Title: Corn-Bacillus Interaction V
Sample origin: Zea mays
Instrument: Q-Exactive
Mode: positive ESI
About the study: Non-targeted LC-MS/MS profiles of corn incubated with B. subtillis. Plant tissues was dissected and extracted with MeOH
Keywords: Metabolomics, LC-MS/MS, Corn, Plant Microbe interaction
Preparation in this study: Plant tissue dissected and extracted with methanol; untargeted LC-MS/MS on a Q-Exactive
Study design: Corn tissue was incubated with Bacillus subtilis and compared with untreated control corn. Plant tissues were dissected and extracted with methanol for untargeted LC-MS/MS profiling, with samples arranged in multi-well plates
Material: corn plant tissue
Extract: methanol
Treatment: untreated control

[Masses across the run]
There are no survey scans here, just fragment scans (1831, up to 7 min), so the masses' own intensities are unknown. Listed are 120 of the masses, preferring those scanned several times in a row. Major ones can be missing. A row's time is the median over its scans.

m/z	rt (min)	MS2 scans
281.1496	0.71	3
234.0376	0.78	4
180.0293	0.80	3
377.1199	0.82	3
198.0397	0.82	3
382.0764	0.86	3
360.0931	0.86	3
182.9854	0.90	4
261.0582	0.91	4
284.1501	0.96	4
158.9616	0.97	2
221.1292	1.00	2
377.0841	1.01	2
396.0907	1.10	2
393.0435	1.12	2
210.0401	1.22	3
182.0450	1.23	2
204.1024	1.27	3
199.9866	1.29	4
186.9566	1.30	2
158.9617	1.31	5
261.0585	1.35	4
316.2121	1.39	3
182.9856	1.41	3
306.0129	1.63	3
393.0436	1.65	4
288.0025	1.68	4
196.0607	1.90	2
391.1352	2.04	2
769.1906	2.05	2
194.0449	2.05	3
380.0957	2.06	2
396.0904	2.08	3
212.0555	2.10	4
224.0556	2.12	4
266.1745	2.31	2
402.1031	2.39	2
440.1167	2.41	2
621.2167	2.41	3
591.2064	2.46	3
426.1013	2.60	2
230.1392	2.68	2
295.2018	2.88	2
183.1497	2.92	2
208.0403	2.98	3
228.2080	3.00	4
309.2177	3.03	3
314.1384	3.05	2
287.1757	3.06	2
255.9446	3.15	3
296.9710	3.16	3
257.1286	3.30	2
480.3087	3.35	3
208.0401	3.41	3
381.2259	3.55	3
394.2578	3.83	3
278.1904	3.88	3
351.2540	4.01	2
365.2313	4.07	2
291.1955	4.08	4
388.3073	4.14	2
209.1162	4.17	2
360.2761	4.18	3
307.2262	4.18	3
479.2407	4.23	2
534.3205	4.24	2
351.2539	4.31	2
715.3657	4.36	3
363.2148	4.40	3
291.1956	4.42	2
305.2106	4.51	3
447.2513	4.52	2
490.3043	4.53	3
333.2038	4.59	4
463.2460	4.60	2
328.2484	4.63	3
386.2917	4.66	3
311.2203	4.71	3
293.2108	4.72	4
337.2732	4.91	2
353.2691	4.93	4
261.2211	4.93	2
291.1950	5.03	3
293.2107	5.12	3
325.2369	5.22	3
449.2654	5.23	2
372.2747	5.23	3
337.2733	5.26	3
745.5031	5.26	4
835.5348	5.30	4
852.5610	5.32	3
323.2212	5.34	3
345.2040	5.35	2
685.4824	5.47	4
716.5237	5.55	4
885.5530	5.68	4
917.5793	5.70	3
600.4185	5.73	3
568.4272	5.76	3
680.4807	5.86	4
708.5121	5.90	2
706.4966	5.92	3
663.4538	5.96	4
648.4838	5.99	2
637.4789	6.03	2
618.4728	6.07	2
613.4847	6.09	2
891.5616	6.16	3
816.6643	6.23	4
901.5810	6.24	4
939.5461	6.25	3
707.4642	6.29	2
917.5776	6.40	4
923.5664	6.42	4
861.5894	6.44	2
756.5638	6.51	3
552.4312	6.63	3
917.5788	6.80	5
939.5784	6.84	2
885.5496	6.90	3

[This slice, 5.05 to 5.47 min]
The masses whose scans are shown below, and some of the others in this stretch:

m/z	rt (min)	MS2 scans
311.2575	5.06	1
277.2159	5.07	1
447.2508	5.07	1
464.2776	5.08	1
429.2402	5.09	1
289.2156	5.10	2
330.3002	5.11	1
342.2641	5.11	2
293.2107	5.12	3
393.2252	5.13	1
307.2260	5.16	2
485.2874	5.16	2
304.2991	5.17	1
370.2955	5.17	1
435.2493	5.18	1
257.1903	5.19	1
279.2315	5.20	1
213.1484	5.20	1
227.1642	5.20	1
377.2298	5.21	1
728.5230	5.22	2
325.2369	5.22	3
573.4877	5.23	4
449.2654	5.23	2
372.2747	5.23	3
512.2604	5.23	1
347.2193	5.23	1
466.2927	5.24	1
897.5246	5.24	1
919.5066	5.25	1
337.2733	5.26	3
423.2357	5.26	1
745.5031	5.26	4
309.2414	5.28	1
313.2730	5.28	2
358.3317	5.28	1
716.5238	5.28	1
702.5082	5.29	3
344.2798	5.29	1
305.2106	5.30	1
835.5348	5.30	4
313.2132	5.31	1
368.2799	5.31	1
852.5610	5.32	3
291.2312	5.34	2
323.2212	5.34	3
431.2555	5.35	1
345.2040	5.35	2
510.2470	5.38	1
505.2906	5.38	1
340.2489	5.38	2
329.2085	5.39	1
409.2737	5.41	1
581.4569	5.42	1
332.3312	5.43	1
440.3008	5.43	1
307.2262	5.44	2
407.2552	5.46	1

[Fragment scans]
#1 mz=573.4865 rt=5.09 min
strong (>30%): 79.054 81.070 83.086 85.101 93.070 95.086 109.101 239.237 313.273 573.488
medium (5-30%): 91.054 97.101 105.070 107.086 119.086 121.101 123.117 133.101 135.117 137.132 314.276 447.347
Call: Tentative formulas, best first: C37H65O4+ 0.54; C32H65N2O6+ 0.09. Under C37H65O4+: fragment formulas: 447.347 C28H47O4+, 313.273 C19H37O3+, 239.237 C16H31O+, 137.132 C10H17+, 135.117 C10H15+, 133.101 C10H13+, 123.117 C9H15+, 121.101 C9H13+, 119.086 C9H11+, 109.101 C8H13+, 107.086 C8H11+, 105.070 C8H9+, 97.101 C7H13+, 95.086 C7H11+, 93.070 C7H9+, 91.054 C7H7+, 85.101 C6H13+, 83.086 C6H11+, 81.070 C6H9+, 79.054 C6H7+. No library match.

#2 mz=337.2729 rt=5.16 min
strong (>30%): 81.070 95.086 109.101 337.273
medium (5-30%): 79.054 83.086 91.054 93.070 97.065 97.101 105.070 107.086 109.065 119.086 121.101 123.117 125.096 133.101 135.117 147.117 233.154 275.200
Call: A weak lead: MG 18:2, C21H38O4, [M+H-H2O]+. Confidence 0.57.
Peaks:
  79.054 C6H7+
  81.070 C6H9+
  83.086 C6H11+
  91.054 C7H7+
  93.070 C7H9+
  95.086 C7H11+
  97.065 C6H9O+
  97.101 C7H13+
  105.070 C8H9+
  107.086 C8H11+
  109.065 C7H9O+
  109.101 C8H13+
  119.086 C9H11+
  121.101 C9H13+
  123.117 C9H15+
  125.096 C8H13O+
  133.101 C10H13+
  135.117 C10H15+
  147.117 C11H15+
  275.200 C18H27O2+
  337.273 precursor

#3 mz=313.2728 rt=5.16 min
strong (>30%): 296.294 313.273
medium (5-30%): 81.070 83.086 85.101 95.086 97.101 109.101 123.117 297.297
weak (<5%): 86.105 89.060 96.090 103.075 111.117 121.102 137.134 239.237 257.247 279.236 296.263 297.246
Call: Composition C19H37O3+; not identified further. Confidence 0.97.
Peaks:
  81.070 C6H9+
  83.086 C6H11+
  85.101 C6H13+
  95.086 C7H11+
  97.101 C7H13+
  103.075 C5H11O2+
  109.101 C8H13+
  111.117 C8H15+
  123.117 C9H15+
  239.237 C16H31O+ (C3H6O2 lost)
  257.247 C16H33O2+ (C3H4O lost)
  313.273 precursor

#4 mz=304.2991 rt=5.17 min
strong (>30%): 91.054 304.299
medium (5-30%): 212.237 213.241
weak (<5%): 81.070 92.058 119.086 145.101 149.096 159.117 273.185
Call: Likely Benzododecinium, CCCCCCCCCCCC[N+](C)(C)Cc1ccccc1 or a close isomer (C21H38N, [M]+). Confidence 0.80.
Peaks:
  91.054 C7H7+
  212.237 C14H30N+ (C7H8 lost)
  304.299 precursor

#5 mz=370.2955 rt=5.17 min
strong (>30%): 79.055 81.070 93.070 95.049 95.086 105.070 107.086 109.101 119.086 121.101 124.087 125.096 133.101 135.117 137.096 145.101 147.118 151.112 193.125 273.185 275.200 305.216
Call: Ion C21H40NO4+, likely [M+NH4]+ of C21H36O4; structure open. Confidence 0.81.
Peaks:
  79.055 C6H7+
  81.070 C6H9+
  93.070 C7H9+
  95.049 C6H7O+
  95.086 C7H11+
  105.070 C8H9+
  107.086 C8H11+
  109.101 C8H13+
  119.086 C9H11+
  121.101 C9H13+
  125.096 C8H13O+
  133.101 C10H13+
  135.117 C10H15+
  137.096 C9H13O+
  145.101 C11H13+
  147.118 C11H15+
  151.112 C10H15O+
  275.200 C18H27O2+

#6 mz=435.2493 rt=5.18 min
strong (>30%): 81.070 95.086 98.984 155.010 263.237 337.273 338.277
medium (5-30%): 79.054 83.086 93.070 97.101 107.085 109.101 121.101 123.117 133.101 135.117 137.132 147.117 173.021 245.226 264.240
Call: A weak lead: LPA 18:2, C21H39O7P, [M+H]+. Confidence 0.57.
Peaks:
  79.054 C6H7+
  81.070 C6H9+
  83.086 C6H11+
  93.070 C7H9+
  95.086 C7H11+
  97.101 C7H13+
  98.984 H4O4P+
  107.085 C8H11+
  109.101 C8H13+
  121.101 C9H13+
  123.117 C9H15+
  133.101 C10H13+
  135.117 C10H15+
  137.132 C10H17+
  147.117 C11H15+
  155.010 C3H8O5P+
  173.021 C3H10O6P+
  245.226 C18H29+
  263.237 C18H31O+
  337.273 C21H37O3+ (H3PO4 lost)

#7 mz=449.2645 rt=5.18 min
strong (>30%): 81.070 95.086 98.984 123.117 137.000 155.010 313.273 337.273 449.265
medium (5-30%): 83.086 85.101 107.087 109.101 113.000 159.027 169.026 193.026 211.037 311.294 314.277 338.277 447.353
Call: Tentatively CCCCCC=CCC=CCCCCCCCC(=O)OCC(O)COP(=O)(O)OC or a related isomer (C22H41O7P, [M+H]+). Confidence 0.52. Likely class: Glycerophospholipids. A better scan would help confirm this.
Peaks:
  81.070 C6H9+
  83.086 C6H11+
  85.101 C6H13+
  95.086 C7H11+
  98.984 H4O4P+
  107.087 C8H11+
  109.101 C8H13+
  113.000 CH6O4P+
  123.117 C9H15+
  137.000 C3H6O4P+
  155.010 C3H8O5P+
  169.026 C4H10O5P+
  193.026 C6H10O5P+
  211.037 C6H12O6P+
  311.294 C20H39O2+
  313.273 C19H37O3+
  337.273 C21H37O3+
  449.265 precursor
Structure candidates for C22H41O7P [M+H]+, most likely first:
  0.36 CCCCCC=CCC=CCCCCCCCC(=O)OCC(O)COP(=O)(O)OC
  0.04 CCCCCC=CCC=CCCCCCCCC(=O)OC(CO)COP(=O)(O)OC (in silico)
  0.60 something else

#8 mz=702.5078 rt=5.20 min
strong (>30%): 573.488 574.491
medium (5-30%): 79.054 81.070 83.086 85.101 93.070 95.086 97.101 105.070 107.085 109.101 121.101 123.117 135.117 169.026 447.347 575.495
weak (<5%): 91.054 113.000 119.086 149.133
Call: Best ion formula, uncertain: C38H73NO8P+. Confidence 0.68.
Peaks:
  79.054 C6H7+
  81.070 C6H9+
  83.086 C6H11+
  85.101 C6H13+
  91.054 C7H7+
  93.070 C7H9+
  95.086 C7H11+
  97.101 C7H13+
  105.070 C8H9+
  107.085 C8H11+
  109.101 C8H13+
  113.000 CH6O4P+
  119.086 C9H11+
  121.101 C9H13+
  123.117 C9H15+
  135.117 C10H15+
  149.133 C11H17+
  169.026 C4H10O5P+
  447.347 C28H47O4+
  573.488 C37H65O4+

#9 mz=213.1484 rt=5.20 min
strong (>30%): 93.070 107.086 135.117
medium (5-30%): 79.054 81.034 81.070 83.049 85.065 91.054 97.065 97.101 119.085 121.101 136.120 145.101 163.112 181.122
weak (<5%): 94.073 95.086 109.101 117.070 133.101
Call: Ion C12H21O3+, likely [M+H]+ of C12H20O3; structure open. Confidence 0.82.
Peaks:
  79.054 C6H7+
  81.034 C5H5O+
  81.070 C6H9+
  83.049 C5H7O+
  85.065 C5H9O+
  91.054 C7H7+
  93.070 C7H9+
  95.086 C7H11+
  97.065 C6H9O+
  97.101 C7H13+
  107.086 C8H11+
  117.070 C9H9+
  119.085 C9H11+
  121.101 C9H13+ (C3H8O3 lost)
  133.101 C10H13+
  135.117 C10H15+ (C2H6O3 lost)
  145.101 C11H13+
  163.112 C11H15O+
  181.122 C11H17O2+ (CH4O lost)

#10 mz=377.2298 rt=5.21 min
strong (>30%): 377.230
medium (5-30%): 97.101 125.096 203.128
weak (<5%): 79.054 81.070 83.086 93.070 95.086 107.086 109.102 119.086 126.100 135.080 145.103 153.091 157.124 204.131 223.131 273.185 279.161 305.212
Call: Ion C20H34NaO5+, likely [M+Na]+ of C20H34O5; structure open. Confidence 0.86.
Peaks:
  79.054 C6H7+
  81.070 C6H9+
  83.086 C6H11+
  93.070 C7H9+
  95.086 C7H11+
  97.101 C7H13+
  107.086 C8H11+
  109.102 C8H13+
  119.086 C9H11+
  125.096 C8H13O+
  135.080 C9H11O+
  153.091 C9H13O2+
  203.128 C10H19O4+
  223.131 C11H20NaO3+
  279.161 C16H23O4+
  305.212 C19H29O3+
  377.230 precursor
Structure candidates for C20H34O5 [M+Na]+, most likely first:
  0.11 Prostaglandin H1, CCCCCC(O)C=CC1C2CC(OO2)C1CCCCCCC(=O)O
  0.89 something else

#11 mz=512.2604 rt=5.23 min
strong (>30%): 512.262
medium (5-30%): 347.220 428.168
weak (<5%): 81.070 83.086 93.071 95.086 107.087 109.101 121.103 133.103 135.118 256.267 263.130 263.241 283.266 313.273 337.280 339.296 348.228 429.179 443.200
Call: By mass alone: 135.118 C10H15+, 109.101 C8H13+, 107.087 C8H11+, 95.086 C7H11+, 93.071 C7H9+, 83.086 C6H11+, 81.070 C6H9+. Formula: undetermined. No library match.

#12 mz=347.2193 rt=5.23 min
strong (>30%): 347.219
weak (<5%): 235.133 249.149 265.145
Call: Best ion formula, uncertain: C19H32NaO4+. A better scan would help confirm this. Confidence 0.79.
Peaks:
  235.133 C14H19O3+
  249.149 C15H21O3+
  347.219 precursor

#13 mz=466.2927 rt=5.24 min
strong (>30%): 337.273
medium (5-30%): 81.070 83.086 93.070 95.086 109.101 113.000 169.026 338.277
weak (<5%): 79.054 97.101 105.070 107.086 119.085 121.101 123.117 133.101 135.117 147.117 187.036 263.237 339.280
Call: Appears at about the same time as scan 7, and together they fit one molecule, C22H41O7P, as [M+H]+ there and [M+NH4]+ here. Tentatively CCCCCC=CCC=CCCCCCCCC(=O)OCC(O)COP(=O)(O)OC or a related isomer (C22H41O7P, [M+NH4]+). Confidence 0.52.
Peaks:
  81.070 C6H9+
  83.086 C6H11+
  93.070 C7H9+
  95.086 C7H11+
  97.101 C7H13+
  107.086 C8H11+
  109.101 C8H13+
  113.000 CH6O4P+
  121.101 C9H13+
  123.117 C9H15+
  133.101 C10H13+
  169.026 C4H10O5P+
  263.237 C18H31O+
  337.273 C21H37O3+

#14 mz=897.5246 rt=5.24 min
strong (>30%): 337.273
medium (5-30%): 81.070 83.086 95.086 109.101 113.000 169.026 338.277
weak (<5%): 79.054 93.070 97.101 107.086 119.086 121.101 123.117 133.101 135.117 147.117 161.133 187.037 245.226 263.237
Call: Appears at about the same time as scan 7, and together they fit one molecule, C22H41O7P, as [M+H]+ there and [2M+H]+ here. The ion is then C44H83O14P2+.
Peaks:
  81.070 C6H9+
  83.086 C6H11+
  93.070 C7H9+
  95.086 C7H11+
  109.101 C8H13+
  113.000 CH6O4P+
  169.026 C4H10O5P+
  263.237 C18H31O+
  337.273 C21H37O3+

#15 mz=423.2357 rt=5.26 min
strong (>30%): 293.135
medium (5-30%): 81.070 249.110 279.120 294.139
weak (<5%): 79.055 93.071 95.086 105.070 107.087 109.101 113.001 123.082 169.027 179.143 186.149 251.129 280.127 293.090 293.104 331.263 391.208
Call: Ion C21H36NaO7+, likely [M+Na]+ of C21H36O7; structure open. A better scan would help confirm this. Confidence 0.71.
Peaks:
  81.070 C6H9+
  249.110 C12H18NaO4+
  279.120 C13H20NaO5+
  293.135 C14H22NaO5+
  391.208 C20H32NaO6+ (CH4O lost)

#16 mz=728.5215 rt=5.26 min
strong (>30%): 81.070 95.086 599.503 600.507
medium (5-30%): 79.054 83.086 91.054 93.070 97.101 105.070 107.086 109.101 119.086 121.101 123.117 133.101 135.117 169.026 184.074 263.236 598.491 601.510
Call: Likely CCCCCC=CCC=CCCCCCCCC(=O)OCC(COP(=O)(O)OC)OC(=O)CCCCCCCC=CCC=CCCCCC or a close isomer (C40H71O8P, [M+NH4]+). Confidence 0.72.
Peaks:
  79.054 C6H7+
  81.070 C6H9+
  83.086 C6H11+
  91.054 C7H7+
  93.070 C7H9+
  95.086 C7H11+
  97.101 C7H13+
  105.070 C8H9+
  107.086 C8H11+
  109.101 C8H13+
  119.086 C9H11+
  121.101 C9H13+
  123.117 C9H15+
  133.101 C10H13+
  135.117 C10H15+
  169.026 C4H10O5P+
  184.074 C5H15NO4P+
  263.236 C18H31O+
  599.503 C39H67O4+

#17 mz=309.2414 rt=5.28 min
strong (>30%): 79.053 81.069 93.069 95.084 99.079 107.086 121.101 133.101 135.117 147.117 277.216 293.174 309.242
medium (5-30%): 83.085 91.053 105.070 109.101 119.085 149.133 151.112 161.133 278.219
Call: Likely the lipid FA 18:3;O methyl ester (C19H32O3, [M+H]+). Confidence 0.72.
Peaks:
  79.053 C6H7+
  81.069 C6H9+
  83.085 C6H11+
  91.053 C7H7+
  93.069 C7H9+
  95.084 C7H11+
  99.079 C6H11O+
  105.070 C8H9+
  107.086 C8H11+
  109.101 C8H13+
  119.085 C9H11+
  121.101 C9H13+
  133.101 C10H13+
  135.117 C10H15+
  147.117 C11H15+
  149.133 C11H17+
  151.112 C10H15O+
  161.133 C12H17+
  277.216 C18H29O2+ (CH4O lost)
  309.242 precursor

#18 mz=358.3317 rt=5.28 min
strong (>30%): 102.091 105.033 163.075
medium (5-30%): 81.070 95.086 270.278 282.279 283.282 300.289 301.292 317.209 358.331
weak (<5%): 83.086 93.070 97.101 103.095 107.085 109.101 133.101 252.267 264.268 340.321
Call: Ion C21H44NO3+, likely [M+H]+ of C21H43NO3; structure open.

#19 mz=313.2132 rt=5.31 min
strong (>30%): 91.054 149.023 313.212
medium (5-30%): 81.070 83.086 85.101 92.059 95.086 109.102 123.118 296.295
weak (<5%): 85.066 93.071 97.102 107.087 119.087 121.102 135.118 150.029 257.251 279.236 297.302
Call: Best ion formula, uncertain: C16H29N2O4+. A better scan would help confirm this. Confidence 0.75.
Peaks:
  81.070 C6H9+
  83.086 C6H11+
  85.101 C6H13+
  91.054 C7H7+
  95.086 C7H11+
  97.102 C7H13+
  109.102 C8H13+
  149.023 C8H5O3+
  313.212 precursor

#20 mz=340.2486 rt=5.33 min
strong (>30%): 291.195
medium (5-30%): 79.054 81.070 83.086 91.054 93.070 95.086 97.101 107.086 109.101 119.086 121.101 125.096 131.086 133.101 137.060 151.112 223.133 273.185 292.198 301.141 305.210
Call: A weak lead: FA 18:4;O2 methyl ester, C19H30O4, [M+NH4]+. Confidence 0.56.
Peaks:
  79.054 C6H7+
  81.070 C6H9+
  83.086 C6H11+
  91.054 C7H7+
  93.070 C7H9+
  95.086 C7H11+
  97.101 C7H13+
  107.086 C8H11+
  109.101 C8H13+
  119.086 C9H11+
  121.101 C9H13+
  125.096 C8H13O+
  131.086 C10H11+
  133.101 C10H13+
  137.060 C8H9O2+
  151.112 C10H15O+
  223.133 C13H19O3+
  273.185 C18H25O2+
  291.195 C18H27O3+
  305.210 C19H29O3+ (H2O + NH3 lost)

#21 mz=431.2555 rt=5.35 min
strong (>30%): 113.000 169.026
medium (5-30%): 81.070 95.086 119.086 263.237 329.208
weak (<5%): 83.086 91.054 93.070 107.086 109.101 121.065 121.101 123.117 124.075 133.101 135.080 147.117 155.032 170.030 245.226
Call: Tentative formulas, best first: C22H40O6P+ 0.51. The first would be C22H39O6P as [M+H]+. Under C22H40O6P+: fragments: 329.208 C14H34O6P+, 263.237 C18H31O+, 169.026 C4H10O5P+, 135.080 C9H11O+, 119.086 C9H11+, 113.000 CH6O4P+, 109.101 C8H13+, 107.086 C8H11+, 95.086 C7H11+, 81.070 C6H9+. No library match.

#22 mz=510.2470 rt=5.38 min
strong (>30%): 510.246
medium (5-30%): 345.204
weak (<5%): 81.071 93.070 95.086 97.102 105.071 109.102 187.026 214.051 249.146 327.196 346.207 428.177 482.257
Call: By mass alone: 109.102 C8H13+, 105.071 C8H9+, 97.102 C7H13+, 95.086 C7H11+, 93.070 C7H9+, 81.071 C6H9+. Formula: undetermined. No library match.

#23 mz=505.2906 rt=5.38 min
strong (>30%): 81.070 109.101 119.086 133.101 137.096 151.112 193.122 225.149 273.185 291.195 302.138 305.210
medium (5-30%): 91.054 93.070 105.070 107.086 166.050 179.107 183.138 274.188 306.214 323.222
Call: By mass alone: 133.101 C10H13+, 119.086 C9H11+, 109.101 C8H13+, 107.086 C8H11+, 105.070 C8H9+, 93.070 C7H9+, 91.054 C7H7+, 81.070 C6H9+. Possible markers: 91.054 (benzyl or tropylium). Tentative formulas, best first: C27H41N2O7+ 0.16. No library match.

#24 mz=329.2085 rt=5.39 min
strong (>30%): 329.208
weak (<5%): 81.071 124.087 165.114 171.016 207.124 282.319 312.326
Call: Best ion formula, uncertain: C21H29O3+. A better scan would help confirm this.

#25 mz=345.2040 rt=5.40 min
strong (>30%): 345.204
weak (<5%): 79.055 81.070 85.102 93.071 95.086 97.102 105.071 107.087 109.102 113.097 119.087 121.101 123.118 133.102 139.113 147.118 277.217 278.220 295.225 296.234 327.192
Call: Appears at about the same time as scan 20, and the two masses fit one molecule, C19H30O4, as [M+NH4]+ there and [M+Na]+ here. That would make the ion C19H30NaO4+.
Peaks:
  79.055 C6H7+
  81.070 C6H9+
  85.102 C6H13+
  93.071 C7H9+
  95.086 C7H11+
  97.102 C7H13+
  105.071 C8H9+
  107.087 C8H11+
  109.102 C8H13+
  113.097 C7H13O+
  121.101 C9H13+
  123.118 C9H15+
  133.102 C10H13+
  277.217 C18H29O2+ (CHNaO2 lost)
  327.192 C19H28NaO3+ (H2O lost)
  345.204 precursor

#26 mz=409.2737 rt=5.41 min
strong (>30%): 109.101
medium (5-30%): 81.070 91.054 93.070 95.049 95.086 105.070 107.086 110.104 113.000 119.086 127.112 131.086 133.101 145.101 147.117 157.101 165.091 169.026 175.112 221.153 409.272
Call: Ion C27H37O3+, likely [M+H]+ of C27H36O3; structure open. Confidence 0.79.
Peaks:
  81.070 C6H9+
  91.054 C7H7+
  93.070 C7H9+
  95.049 C6H7O+
  95.086 C7H11+
  105.070 C8H9+
  107.086 C8H11+
  109.101 C8H13+
  119.086 C9H11+
  127.112 C8H15O+
  131.086 C10H11+
  133.101 C10H13+
  145.101 C11H13+
  147.117 C11H15+
  157.101 C12H13+
  165.091 C10H13O2+
  175.112 C12H15O+
  221.153 C14H21O2+
  409.272 precursor
Structure candidates for C27H36O3 [M+H]+, most likely first:
  0.23 Apo-10'-violaxanthal, CC(C=CC=O)=CC=CC=C(C)C=CC=C(C)C=CC12OC1(C)CC(O)CC2(C)C
  0.05 CC(C=CC=O)=CC=CC=C(C)C=CC=C(C)C1C=C2C(C)(C)CC(O)CC2(C)O1 (in silico)
  0.03 CC(=O)CCCC(C)(C)C(=O)C=CC(C)=CC=CC(C)=CC=CC=C(C)C=CC=O
  0.69 something else

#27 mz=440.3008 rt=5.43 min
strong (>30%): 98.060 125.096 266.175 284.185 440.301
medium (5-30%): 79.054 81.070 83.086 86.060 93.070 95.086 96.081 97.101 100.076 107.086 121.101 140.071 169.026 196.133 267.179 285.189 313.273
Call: Formula C24H41NO6 ([M+H]+), rings plus double bonds: 5. No structure assigned.
Peaks:
  79.054 C6H7+
  81.070 C6H9+
  83.086 C6H11+
  86.060 C4H8NO+
  93.070 C7H9+
  95.086 C7H11+
  96.081 C6H10N+
  97.101 C7H13+
  98.060 C5H8NO+
  100.076 C5H10NO+
  107.086 C8H11+
  121.101 C9H13+
  125.096 C8H13O+
  140.071 C7H10NO2+
  196.133 C11H18NO2+
  266.175 C15H24NO3+
  284.185 C15H26NO4+
  313.273 C19H37O3+
  440.301 precursor

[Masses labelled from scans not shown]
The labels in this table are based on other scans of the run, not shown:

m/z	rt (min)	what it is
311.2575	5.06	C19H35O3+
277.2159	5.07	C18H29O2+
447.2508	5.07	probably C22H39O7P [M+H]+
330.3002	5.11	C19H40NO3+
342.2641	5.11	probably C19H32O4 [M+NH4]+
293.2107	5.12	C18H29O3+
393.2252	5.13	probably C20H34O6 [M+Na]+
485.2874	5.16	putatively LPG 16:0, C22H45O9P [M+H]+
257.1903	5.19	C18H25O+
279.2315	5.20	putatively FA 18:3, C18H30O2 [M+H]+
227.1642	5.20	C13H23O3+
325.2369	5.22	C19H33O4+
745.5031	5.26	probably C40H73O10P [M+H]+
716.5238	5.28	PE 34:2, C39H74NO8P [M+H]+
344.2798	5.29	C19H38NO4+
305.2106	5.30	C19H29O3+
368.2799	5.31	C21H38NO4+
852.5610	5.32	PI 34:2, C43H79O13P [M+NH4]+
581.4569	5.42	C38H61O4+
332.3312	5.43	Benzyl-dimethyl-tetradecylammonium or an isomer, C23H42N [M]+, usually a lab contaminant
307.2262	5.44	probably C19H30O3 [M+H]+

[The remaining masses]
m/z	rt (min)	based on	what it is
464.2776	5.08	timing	probably [M+NH4]+ of the molecule that gives 447.2508 (C22H39O7P)
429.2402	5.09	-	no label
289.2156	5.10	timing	probably [M+H-2H2O]+ of the molecule that gives 342.2641 (C19H32O4)
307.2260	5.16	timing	probably [M+H-H2O]+ of the molecule that gives 342.2641 (C19H32O4)
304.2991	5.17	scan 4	likely Benzododecinium or an isomer, C21H38N [M]+, usually a lab contaminant
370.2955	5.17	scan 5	probably C21H36O4 [M+NH4]+
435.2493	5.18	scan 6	tentatively LPA 18:2, C21H39O7P [M+H]+
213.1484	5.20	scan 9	probably C12H20O3 [M+H]+
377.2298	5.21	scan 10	probably C20H34O5 [M+Na]+
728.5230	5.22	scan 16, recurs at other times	likely CCCCCC=CCC=CCCCCCCCC(=O)OCC(COP(=O)(O)OC)OC(=O)CCCCCCCC=CCC=CCCCCC or an isomer, C40H71O8P [M+NH4]+ (perhaps background, or a peak's tail)
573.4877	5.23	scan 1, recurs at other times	no label (perhaps background, or a peak's tail)
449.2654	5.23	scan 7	tentatively CCCCCC=CCC=CCCCCCCCC(=O)OCC(O)COP(=O)(O)OC or an isomer, C22H41O7P [M+H]+
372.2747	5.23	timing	probably [M+NH4]+ of the molecule that gives 377.2298 (C20H34O5)
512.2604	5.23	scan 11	no label
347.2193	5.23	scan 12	tentatively C19H32NaO4+
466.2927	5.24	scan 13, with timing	probably [M+NH4]+ of the molecule that gives 449.2654 (tentatively CCCCCC=CCC=CCCCCCCCC(=O)OCC(O)COP(=O)(O)OC or an isomer)
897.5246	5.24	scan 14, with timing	probably [2M+H]+ of the molecule that gives 449.2654 (tentatively CCCCCC=CCC=CCCCCCCCC(=O)OCC(O)COP(=O)(O)OC or an isomer)
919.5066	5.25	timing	probably [2M+Na]+ of the molecule that gives 449.2654 (tentatively CCCCCC=CCC=CCCCCCCCC(=O)OCC(O)COP(=O)(O)OC or an isomer)
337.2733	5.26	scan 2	tentatively MG 18:2, C21H38O4 [M+H-H2O]+
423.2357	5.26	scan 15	probably C21H36O7 [M+Na]+
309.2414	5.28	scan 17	likely FA 18:3;O methyl ester, C19H32O3 [M+H]+
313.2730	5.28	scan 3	C19H37O3+
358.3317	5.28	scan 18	probably C21H43NO3 [M+H]+
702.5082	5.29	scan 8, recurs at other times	tentatively C38H73NO8P+ (perhaps background, or a peak's tail)
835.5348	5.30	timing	probably [M+H]+ of the molecule that gives 852.5610 (PI 34:2)
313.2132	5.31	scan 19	tentatively C16H29N2O4+
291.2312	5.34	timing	probably [M+H-H2O]+ of the molecule that gives 309.2414 (likely FA 18:3;O methyl ester)
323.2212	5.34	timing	probably [M+H]+ of the molecule that gives 340.2489 (tentatively FA 18:4;O2 methyl ester)
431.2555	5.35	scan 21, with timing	probably [M+Na]+ of the molecule that gives 409.2737 (C27H36O3)
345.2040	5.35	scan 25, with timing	probably [M+Na]+ of the molecule that gives 340.2489 (tentatively FA 18:4;O2 methyl ester)
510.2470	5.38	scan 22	no label
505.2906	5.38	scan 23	no label
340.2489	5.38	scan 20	tentatively FA 18:4;O2 methyl ester, C19H30O4 [M+NH4]+
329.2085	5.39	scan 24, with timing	tentatively C21H29O3+, though it may just be [M+Na]+ of the molecule that gives 307.2262 (C19H30O3)
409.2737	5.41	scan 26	probably C27H36O3 [M+H]+
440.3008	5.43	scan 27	probably C24H41NO6 [M+H]+
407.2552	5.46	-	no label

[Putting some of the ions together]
- At 5.07 min, 2 masses probably come from one molecule, C22H39O7P: 447.2508 [M+H]+ and 464.2776 [M+NH4]+.
- At 5.11 min, 3 masses probably come from one molecule, C19H32O4: 342.2641 [M+NH4]+, 307.2260 [M+H-H2O]+ and 289.2156 [M+H-2H2O]+.
- At 5.21 min, 2 masses probably come from one molecule, C20H34O5: 377.2298 [M+Na]+ and 372.2747 [M+NH4]+.
- At 5.23 min, 4 masses probably come from one molecule, tentatively CCCCCC=CCC=CCCCCCCCC(=O)OCC(O)COP(=O)(O)OC or an isomer (C22H41O7P): 449.2654 [M+H]+, 466.2927 [M+NH4]+, 897.5246 [2M+H]+ and 919.5066 [2M+Na]+.
- At 5.28 min, 2 masses probably come from one molecule, likely FA 18:3;O methyl ester (C19H32O3): 309.2414 [M+H]+ and 291.2312 [M+H-H2O]+.
- At 5.32 min, 2 masses probably come from one molecule, PI 34:2 (C43H79O13P): 852.5610 [M+NH4]+ and 835.5348 [M+H]+.
- At 5.38 min, 3 masses probably come from one molecule, tentatively FA 18:4;O2 methyl ester (C19H30O4): 340.2489 [M+NH4]+, 323.2212 [M+H]+ and 345.2040 [M+Na]+.
- At 5.41 min, 2 masses probably come from one molecule, C27H36O3: 409.2737 [M+H]+ and 431.2555 [M+Na]+.